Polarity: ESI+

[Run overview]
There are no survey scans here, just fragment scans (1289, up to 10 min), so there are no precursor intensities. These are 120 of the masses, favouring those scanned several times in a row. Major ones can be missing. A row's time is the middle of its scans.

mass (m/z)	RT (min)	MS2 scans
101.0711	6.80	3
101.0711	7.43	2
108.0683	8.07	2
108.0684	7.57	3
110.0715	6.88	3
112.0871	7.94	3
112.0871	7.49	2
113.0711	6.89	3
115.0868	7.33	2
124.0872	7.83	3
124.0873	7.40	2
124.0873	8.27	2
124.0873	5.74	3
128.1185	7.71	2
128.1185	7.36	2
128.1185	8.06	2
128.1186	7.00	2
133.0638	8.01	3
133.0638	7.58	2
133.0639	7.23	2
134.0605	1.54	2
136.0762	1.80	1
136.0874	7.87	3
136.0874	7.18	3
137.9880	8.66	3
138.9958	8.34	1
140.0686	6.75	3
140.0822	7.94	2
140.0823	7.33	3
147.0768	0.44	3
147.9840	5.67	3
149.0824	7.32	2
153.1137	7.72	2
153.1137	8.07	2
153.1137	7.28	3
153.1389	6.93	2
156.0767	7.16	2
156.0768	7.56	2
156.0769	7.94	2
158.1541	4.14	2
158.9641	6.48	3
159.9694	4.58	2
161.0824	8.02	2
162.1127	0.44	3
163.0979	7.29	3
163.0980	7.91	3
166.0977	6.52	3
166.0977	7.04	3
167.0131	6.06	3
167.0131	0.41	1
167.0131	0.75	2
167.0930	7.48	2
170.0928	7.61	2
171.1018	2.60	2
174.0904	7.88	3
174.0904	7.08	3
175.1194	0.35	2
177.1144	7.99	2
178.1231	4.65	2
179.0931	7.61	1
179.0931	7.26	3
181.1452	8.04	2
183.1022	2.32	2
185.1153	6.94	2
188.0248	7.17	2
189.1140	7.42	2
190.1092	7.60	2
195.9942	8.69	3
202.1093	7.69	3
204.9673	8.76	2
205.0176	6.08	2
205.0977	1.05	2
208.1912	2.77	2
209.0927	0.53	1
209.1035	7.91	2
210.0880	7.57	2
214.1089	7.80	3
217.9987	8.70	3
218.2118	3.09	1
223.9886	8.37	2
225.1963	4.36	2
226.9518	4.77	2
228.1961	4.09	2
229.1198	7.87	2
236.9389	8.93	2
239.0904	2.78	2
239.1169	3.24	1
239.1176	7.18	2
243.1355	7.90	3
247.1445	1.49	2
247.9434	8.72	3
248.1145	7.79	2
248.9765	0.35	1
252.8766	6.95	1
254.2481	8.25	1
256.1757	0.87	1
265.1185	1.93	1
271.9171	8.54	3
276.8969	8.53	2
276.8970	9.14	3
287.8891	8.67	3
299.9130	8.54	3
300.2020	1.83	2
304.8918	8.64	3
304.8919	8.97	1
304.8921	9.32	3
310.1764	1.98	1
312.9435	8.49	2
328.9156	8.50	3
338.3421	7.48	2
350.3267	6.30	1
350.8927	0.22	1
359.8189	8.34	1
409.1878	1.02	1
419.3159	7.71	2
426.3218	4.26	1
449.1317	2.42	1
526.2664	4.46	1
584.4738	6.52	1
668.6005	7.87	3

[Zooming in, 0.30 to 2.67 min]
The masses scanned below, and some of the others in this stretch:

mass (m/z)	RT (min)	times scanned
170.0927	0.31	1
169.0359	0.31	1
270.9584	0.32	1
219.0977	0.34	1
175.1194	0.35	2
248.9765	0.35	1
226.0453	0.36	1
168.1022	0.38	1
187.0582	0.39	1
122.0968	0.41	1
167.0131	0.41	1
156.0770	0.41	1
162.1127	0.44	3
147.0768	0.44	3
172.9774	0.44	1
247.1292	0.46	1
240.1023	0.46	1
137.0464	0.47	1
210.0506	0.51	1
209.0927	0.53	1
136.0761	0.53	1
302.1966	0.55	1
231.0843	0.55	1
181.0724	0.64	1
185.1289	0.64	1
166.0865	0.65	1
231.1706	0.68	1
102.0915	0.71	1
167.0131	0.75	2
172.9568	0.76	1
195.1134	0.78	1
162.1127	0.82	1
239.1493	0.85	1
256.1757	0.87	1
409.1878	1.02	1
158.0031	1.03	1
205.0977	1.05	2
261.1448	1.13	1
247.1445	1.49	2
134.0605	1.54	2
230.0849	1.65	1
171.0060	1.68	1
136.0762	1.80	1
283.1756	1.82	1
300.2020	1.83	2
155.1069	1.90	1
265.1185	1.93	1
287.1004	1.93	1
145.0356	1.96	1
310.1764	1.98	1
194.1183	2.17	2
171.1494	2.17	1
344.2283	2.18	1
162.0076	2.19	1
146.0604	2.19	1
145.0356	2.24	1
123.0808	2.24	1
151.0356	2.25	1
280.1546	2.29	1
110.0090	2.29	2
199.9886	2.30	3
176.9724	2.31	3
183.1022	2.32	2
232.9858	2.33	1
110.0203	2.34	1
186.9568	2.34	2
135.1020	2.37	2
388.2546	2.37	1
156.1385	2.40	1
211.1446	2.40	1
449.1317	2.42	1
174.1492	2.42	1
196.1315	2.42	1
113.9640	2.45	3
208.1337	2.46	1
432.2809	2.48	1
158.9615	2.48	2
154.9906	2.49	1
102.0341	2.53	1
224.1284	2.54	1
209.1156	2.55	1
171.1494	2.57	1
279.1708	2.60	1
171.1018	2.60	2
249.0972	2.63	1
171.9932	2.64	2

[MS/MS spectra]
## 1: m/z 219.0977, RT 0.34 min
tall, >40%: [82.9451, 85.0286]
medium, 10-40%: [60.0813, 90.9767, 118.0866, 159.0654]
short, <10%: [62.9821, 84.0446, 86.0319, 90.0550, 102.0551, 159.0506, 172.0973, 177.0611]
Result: C8H15N2O5+; most likely C8H14N2O5 as [M+H]+. No structure assigned. Confidence 0.92.
Peak assignments:
60.0813: C3H10N+
84.0446: C4H6NO+
85.0286: C4H5O2+
90.0550: C3H8NO2+
102.0551: C4H8NO2+
118.0866: C5H12NO2+
159.0654: C7H11O4+

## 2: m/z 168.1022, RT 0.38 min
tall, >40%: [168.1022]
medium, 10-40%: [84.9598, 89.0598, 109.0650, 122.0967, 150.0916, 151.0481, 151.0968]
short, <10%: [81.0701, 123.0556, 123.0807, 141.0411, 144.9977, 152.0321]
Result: Composition C9H14NO2+; not identified further. Confidence 0.96.
Peak assignments:
81.0701: C6H9+
109.0650: C7H9O+
122.0967: C8H12N+
123.0807: C8H11O+
150.0916: C9H12NO+
168.1022: C9H14NO2+ (precursor)

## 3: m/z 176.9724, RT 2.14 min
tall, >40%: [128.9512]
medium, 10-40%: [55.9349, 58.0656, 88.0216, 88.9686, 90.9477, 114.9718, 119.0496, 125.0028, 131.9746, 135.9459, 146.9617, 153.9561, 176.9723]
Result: Reads as inorganic or metal-containing ion. Confidence 0.80.

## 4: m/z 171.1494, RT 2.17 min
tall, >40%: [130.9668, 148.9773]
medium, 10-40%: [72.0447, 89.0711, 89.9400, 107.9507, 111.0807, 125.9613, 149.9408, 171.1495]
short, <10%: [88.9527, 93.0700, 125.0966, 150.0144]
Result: Tentative composition C9H19N2O+. This scan alone may not settle the call. Some main peaks are unassigned, so the spectrum may be mixed.

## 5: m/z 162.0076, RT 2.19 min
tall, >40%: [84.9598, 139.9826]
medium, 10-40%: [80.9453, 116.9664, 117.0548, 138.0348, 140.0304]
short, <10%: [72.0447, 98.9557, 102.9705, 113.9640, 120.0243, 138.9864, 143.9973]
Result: Reads as inorganic or metal-containing ion. Confidence 0.80.

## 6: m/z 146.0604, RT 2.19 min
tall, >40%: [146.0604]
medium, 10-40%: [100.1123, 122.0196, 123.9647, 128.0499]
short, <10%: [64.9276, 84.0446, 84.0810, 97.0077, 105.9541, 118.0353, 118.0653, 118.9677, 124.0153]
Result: Composition C9H8NO+; not identified further. This scan alone may not settle the call.

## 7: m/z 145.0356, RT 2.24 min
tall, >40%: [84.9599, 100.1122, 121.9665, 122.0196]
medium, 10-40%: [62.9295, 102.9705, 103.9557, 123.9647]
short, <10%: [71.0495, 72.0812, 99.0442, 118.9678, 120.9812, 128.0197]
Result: Low-mass fragments fit 99.0442 C5H7O2+, 71.0495 C4H7O+.

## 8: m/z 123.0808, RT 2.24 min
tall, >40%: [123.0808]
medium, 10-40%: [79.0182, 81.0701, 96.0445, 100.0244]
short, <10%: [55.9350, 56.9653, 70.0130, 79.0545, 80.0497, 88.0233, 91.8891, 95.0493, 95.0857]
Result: C8H11O+; most likely C8H10O as [M+H]+. No structure assigned.

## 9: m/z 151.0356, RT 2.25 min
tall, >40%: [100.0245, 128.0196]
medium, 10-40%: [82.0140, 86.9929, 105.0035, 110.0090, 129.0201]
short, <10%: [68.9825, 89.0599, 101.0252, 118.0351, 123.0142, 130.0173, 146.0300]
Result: Likely magnesium adduct ion: MgC5H7N2O2+. Confidence 0.79.

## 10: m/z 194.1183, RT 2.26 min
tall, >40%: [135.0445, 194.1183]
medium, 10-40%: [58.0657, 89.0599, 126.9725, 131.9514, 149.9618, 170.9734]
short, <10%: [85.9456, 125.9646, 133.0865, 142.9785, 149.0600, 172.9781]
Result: Tentative composition C11H16NO2+. Confidence 0.66.
Peak assignments:
58.0657: C3H8N+
135.0445: C8H7O2+
149.0600: C9H9O2+
194.1183: C11H16NO2+ (precursor)
Chance of each structure for C11H16NO2 [M]+:
47% (3-carboxyphenyl)methyl-trimethylazanium, C[N+](C)(C)Cc1cccc(C(=O)O)c1
5% (4-carboxyphenyl)methyl-trimethylazanium, C[N+](C)(C)Cc1ccc(C(=O)O)cc1
48% other

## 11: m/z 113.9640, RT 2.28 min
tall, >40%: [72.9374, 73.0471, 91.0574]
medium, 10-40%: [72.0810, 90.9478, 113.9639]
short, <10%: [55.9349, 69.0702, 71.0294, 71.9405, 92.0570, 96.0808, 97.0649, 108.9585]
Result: Likely iron adduct ion: FeC2H4NO+. Confidence 0.97.

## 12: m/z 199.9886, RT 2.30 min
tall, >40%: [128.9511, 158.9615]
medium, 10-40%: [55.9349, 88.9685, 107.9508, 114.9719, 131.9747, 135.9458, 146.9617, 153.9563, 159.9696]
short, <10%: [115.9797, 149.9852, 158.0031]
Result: Reads as inorganic or metal-containing ion. Confidence 0.80.

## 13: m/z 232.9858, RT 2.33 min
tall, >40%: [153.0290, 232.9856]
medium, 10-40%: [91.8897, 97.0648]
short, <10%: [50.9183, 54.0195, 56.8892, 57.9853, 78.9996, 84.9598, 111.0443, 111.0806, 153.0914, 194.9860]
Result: Neutral losses: SO3 to 153.0290.

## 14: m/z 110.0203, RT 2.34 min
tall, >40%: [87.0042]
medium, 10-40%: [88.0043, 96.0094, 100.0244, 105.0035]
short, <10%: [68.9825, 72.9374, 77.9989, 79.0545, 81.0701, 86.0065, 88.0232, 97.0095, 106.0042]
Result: Reads as inorganic or metal-containing ion. Confidence 0.91.

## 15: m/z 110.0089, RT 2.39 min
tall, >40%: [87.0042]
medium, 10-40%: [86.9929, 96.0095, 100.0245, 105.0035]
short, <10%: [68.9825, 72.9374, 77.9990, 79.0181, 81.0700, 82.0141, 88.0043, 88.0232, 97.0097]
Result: Likely magnesium adduct ion: MgC3H4NO2+. Confidence 0.94.

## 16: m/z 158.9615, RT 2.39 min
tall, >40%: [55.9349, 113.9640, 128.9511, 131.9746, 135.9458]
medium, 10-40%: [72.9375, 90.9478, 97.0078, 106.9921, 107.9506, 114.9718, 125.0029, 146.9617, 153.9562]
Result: Reads as salt cluster ion. Confidence 0.80.

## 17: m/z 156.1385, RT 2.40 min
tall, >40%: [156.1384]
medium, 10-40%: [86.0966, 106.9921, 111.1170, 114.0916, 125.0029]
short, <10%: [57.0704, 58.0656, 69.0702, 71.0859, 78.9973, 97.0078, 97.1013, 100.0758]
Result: Tentatively the lipid FA 9:1 amide (C9H17NO, [M+H]+). Confidence 0.61.
Peak assignments:
57.0704: C4H9+
58.0656: C3H8N+
69.0702: C5H9+
71.0859: C5H11+
86.0966: C5H12N+
97.1013: C7H13+
100.0758: C5H10NO+
111.1170: C8H15+
114.0916: C6H12NO+
156.1384: C9H18NO+ (precursor)

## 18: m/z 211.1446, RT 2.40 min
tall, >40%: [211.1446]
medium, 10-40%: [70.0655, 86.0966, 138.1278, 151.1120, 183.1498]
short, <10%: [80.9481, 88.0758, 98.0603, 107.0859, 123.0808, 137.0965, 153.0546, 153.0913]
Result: [M+H]+ of C11H18N2O2; a weak lead is Cyclo(proline-leucine), CC(C)CC1NC(=O)C2CCCN2C1=O or something close to it. Confidence 0.66. Class: Carboxylic acids and derivatives.
Peak assignments:
70.0655: C4H8N+
86.0966: C5H12N+
88.0758: C4H10NO+
98.0603: C5H8NO+
107.0859: C8H11+
123.0808: C8H11O+
137.0965: C9H13O+
138.1278: C9H16N+
151.1120: C10H15O+
153.0913: C9H13O2+
183.1498: C10H19N2O+
211.1446: C11H19N2O2+ (precursor)

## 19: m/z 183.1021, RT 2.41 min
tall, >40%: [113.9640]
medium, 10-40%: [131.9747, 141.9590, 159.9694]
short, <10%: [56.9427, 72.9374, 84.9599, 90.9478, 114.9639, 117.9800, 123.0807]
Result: Reads as inorganic or metal-containing ion. Confidence 0.80.

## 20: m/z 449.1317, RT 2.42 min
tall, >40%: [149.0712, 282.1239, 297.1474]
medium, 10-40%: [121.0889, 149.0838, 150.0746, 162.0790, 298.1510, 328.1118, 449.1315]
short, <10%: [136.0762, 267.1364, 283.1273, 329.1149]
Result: Tentative composition C20H25N4O4S2+. Confidence 0.57.
Peak assignments:
121.0889: C8H11N+•
136.0762: C8H10NO+
149.0712: C8H9N2O+
149.0838: C9H11NO+•
162.0790: C9H10N2O+•
282.1239: C16H16N3O2+
297.1474: C17H19N3O2+•
328.1118: C17H18N3O2S+
449.1315: C20H25N4O4S2+ (precursor)

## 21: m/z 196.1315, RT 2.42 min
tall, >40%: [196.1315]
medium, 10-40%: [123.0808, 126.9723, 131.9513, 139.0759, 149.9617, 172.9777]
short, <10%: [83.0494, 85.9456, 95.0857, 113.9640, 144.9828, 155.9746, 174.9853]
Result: Composition C9H19NNaO2+; not identified further. Another ion of the same compound would help confirm this.

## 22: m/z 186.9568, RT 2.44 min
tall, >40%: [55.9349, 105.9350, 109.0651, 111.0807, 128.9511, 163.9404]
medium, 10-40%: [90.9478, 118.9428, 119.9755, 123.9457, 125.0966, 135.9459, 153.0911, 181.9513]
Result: Reads as inorganic or metal-containing ion. Confidence 0.80.

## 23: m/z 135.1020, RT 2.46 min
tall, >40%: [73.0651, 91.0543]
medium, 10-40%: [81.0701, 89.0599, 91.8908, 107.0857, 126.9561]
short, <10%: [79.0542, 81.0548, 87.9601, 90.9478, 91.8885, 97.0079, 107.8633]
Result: [M+H]+ of C6H14O3, probably 2-(2-Ethoxyethoxy)ethanol, CCOCCOCCO. Confidence 0.80. Class: Organooxygen compounds.
Peak assignments:
73.0651: C4H9O+ (piece *CCOCC)
81.0701: C6H9+
89.0599: C4H9O2+
Chance of each structure for C6H14O3 [M+H]+:
80% 2-(2-Ethoxyethoxy)ethanol, CCOCCOCCO
20% other

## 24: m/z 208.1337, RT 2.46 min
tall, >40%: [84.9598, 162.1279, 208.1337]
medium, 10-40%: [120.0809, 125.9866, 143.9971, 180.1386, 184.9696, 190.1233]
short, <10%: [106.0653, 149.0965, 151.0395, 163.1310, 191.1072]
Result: Composition C12H18NO2+; not identified further. Confidence 1.00. Class: Pyridines and derivatives.
Peak assignments:
106.0653: C7H8N+
120.0809: C8H10N+
149.0965: C10H13O+
162.1279: C11H16N+
180.1386: C11H18NO+
190.1233: C12H16NO+
191.1072: C12H15O2+
208.1337: C12H18NO2+ (precursor)

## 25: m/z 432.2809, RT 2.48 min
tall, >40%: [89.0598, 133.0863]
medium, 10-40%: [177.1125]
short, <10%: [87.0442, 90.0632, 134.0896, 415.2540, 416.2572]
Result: [M+NH4]+ of C18H38O10, probably Nonaethylene glycol, OCCOCCOCCOCCOCCOCCOCCOCCOCCO. Confidence 0.88. Class: Organooxygen compounds.
Peak assignments:
87.0442: C4H7O2+
89.0598: C4H9O2+ (piece *CCOCCO)
133.0863: C6H13O3+ (piece *CCOCCOCCO)
177.1125: C8H17O4+ (piece *CCOCCOCCOCCO)
415.2540: C18H39O10+
Chance of each structure for C18H38O10 [M+NH4]+:
88% Nonaethylene glycol, OCCOCCOCCOCCOCCOCCOCCOCCOCCO
12% other

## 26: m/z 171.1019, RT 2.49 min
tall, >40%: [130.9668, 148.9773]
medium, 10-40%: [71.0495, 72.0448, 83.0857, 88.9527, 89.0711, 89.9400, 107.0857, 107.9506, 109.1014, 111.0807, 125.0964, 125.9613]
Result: C9H15O3+; most likely C9H14O3 as [M+H]+. No structure assigned. Some main peaks are unassigned, so the spectrum may be mixed.

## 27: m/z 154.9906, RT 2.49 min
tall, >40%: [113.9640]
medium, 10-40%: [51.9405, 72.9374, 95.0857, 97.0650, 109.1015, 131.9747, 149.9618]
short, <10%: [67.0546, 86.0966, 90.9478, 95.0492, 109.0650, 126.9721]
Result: Likely iron adduct ion: FeC4H7N2O+. Confidence 0.97.

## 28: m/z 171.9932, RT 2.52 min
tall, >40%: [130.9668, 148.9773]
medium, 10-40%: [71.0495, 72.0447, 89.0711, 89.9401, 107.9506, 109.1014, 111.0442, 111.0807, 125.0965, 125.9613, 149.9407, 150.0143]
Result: Likely iron adduct ion: FeC4H8N2O2+. This scan alone may not settle the call. Confidence 0.92.

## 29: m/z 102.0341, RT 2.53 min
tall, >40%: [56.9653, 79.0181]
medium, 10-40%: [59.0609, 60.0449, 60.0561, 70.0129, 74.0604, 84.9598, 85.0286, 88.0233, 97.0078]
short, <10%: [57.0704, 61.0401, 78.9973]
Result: Unknown.

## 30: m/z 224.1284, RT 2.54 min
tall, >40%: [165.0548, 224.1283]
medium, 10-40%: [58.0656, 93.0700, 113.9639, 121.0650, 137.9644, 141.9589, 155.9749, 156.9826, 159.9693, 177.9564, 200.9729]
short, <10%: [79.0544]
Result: Composition C12H18NO3+; not identified further.

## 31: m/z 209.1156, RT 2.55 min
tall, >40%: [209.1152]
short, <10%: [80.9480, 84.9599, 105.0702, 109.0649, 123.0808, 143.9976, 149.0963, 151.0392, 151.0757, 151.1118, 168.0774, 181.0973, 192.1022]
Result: Tentative composition C10H18NaO3+. The call may need more than this one scan.

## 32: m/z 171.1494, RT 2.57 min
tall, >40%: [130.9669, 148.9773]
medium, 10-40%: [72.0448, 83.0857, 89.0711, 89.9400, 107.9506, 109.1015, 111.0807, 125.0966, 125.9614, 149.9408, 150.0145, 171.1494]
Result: Tentative composition C9H19N2O+. This scan alone may not settle the call. Some main peaks are unassigned, so the spectrum may be mixed.

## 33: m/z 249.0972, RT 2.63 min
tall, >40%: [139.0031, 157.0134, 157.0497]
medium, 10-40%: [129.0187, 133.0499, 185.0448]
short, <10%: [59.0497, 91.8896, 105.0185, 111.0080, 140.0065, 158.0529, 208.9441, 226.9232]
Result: C10H17O7+; most likely C10H16O7 as [M+H]+. No structure assigned. Confidence 0.99. Class: Carboxylic acids and derivatives.
Peak assignments:
59.0497: C3H7O+
105.0185: C3H5O4+
111.0080: C5H3O3+
129.0187: C5H5O4+
133.0499: C5H9O4+
157.0497: C7H9O4+
185.0448: C8H9O5+

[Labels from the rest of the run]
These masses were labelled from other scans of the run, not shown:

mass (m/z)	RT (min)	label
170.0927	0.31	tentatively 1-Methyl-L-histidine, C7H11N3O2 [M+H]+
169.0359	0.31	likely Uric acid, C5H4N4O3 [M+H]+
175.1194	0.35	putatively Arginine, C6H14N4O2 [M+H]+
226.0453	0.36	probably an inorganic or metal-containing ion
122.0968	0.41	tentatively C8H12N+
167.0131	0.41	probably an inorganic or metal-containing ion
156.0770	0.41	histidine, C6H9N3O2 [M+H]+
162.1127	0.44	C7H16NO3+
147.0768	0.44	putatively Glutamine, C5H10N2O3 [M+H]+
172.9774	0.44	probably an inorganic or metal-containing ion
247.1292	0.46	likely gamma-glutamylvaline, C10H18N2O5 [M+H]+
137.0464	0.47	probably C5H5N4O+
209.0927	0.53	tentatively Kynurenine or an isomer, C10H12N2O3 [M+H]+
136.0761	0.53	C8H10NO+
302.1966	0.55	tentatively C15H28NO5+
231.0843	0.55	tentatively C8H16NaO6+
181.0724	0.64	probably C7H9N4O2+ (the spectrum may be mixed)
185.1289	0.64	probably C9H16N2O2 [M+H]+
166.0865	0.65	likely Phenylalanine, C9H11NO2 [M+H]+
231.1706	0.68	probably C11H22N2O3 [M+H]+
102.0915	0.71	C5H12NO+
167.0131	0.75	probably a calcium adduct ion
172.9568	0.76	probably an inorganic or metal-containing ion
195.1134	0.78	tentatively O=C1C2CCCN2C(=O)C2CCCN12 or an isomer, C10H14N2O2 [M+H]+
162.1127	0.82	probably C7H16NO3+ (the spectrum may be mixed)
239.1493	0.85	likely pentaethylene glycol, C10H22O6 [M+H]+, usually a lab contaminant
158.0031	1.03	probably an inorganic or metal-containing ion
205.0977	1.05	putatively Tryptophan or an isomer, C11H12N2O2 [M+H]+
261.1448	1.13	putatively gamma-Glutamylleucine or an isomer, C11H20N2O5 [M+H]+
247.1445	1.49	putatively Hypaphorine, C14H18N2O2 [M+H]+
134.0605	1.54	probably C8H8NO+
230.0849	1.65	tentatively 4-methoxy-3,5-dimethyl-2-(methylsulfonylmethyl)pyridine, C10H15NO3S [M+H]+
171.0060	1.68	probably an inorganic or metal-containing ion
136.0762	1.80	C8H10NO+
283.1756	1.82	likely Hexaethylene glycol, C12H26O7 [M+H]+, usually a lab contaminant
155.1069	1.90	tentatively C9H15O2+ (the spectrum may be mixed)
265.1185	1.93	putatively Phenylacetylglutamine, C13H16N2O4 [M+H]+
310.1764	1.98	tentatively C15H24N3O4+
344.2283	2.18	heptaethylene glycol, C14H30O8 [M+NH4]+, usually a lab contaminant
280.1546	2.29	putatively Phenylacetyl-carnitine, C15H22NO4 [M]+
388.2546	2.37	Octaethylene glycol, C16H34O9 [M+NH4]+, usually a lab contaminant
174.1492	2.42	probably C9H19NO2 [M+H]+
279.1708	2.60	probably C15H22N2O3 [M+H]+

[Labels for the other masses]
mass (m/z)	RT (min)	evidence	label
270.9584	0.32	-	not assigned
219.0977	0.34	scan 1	probably C8H14N2O5 [M+H]+
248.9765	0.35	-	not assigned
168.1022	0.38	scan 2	C9H14NO2+
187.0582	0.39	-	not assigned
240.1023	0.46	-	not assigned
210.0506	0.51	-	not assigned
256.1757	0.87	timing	probably [M+NH4]+ of the molecule that gives 239.1493 (likely pentaethylene glycol), usually a lab contaminant
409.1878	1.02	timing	probably [2M+H]+ of the molecule that gives 205.0977 (putatively Tryptophan or an isomer)
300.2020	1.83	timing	probably [M+NH4]+ of the molecule that gives 283.1756 (likely Hexaethylene glycol), usually a lab contaminant
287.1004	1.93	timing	probably [M+Na]+ of the molecule that gives 265.1185 (putatively Phenylacetylglutamine)
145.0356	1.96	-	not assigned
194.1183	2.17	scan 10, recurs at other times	tentatively C11H16NO2+ (perhaps background, or a peak's tail)
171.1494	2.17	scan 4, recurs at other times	tentatively C9H19N2O+ (the spectrum may be mixed) (perhaps background, or a peak's tail)
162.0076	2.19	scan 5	probably an inorganic or metal-containing ion
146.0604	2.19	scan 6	probably C9H8NO+
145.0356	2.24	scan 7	not assigned
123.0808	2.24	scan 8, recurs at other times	probably C8H10O [M+H]+ (perhaps background, or a peak's tail)
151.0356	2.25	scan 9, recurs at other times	probably a magnesium adduct ion (perhaps background, or a peak's tail)
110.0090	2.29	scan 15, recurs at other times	probably a magnesium adduct ion (perhaps background, or a peak's tail)
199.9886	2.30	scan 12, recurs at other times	probably an inorganic or metal-containing ion (perhaps background, or a peak's tail)
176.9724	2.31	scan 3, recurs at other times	probably an inorganic or metal-containing ion (perhaps background, or a peak's tail)
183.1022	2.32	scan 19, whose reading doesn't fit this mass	not assigned
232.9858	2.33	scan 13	not assigned
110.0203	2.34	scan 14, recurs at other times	probably an inorganic or metal-containing ion (perhaps background, or a peak's tail)
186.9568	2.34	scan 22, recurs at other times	probably an inorganic or metal-containing ion (perhaps background, or a peak's tail)
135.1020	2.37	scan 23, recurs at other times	likely 2-(2-Ethoxyethoxy)ethanol, C6H14O3 [M+H]+, usually a lab contaminant (perhaps background, or a peak's tail)
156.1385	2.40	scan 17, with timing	tentatively FA 9:1 amide, C9H17NO [M+H]+, though it may just be [M+H-H2O]+ of the molecule that gives 174.1492 (C9H19NO2)
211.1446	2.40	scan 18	tentatively Cyclo(proline-leucine) or an isomer, C11H18N2O2 [M+H]+
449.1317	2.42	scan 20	tentatively C20H25N4O4S2+
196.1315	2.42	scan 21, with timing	probably [M+Na]+ of the molecule that gives 174.1492 (C9H19NO2)
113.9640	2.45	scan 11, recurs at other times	probably an iron adduct ion (perhaps background, or a peak's tail)
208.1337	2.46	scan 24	C12H18NO2+
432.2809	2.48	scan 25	likely Nonaethylene glycol, C18H38O10 [M+NH4]+, usually a lab contaminant
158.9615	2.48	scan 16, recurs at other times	probably a salt cluster ion (perhaps background, or a peak's tail)
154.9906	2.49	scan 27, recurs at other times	probably an iron adduct ion (perhaps background, or a peak's tail)
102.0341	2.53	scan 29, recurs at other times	not assigned (perhaps background, or a peak's tail)
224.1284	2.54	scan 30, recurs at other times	probably C12H18NO3+ (perhaps background, or a peak's tail)
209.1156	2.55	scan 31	tentatively C10H18NaO3+
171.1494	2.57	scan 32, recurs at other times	tentatively C9H19N2O+ (the spectrum may be mixed) (perhaps background, or a peak's tail)
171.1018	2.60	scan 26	probably C9H14O3 [M+H]+ (the spectrum may be mixed)
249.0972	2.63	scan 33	probably C10H16O7 [M+H]+
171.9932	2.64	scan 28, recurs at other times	probably an iron adduct ion (perhaps background, or a peak's tail)

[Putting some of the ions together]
- At 0.85 min, 2 masses probably come from one molecule, likely pentaethylene glycol (C10H22O6), usually a lab contaminant: 239.1493 [M+H]+ and 256.1757 [M+NH4]+.
- At 1.05 min, 2 masses probably come from one molecule, putatively Tryptophan or an isomer (C11H12N2O2): 205.0977 [M+H]+ and 409.1878 [2M+H]+.
- At 1.82 min, 2 masses probably come from one molecule, likely Hexaethylene glycol (C12H26O7), usually a lab contaminant: 283.1756 [M+H]+ and 300.2020 [M+NH4]+.
- At 1.93 min, 2 masses probably come from one molecule, putatively Phenylacetylglutamine (C13H16N2O4): 265.1185 [M+H]+ and 287.1004 [M+Na]+.
- At 2.42 min, 2 masses probably come from one molecule, C9H19NO2: 174.1492 [M+H]+ and 196.1315 [M+Na]+.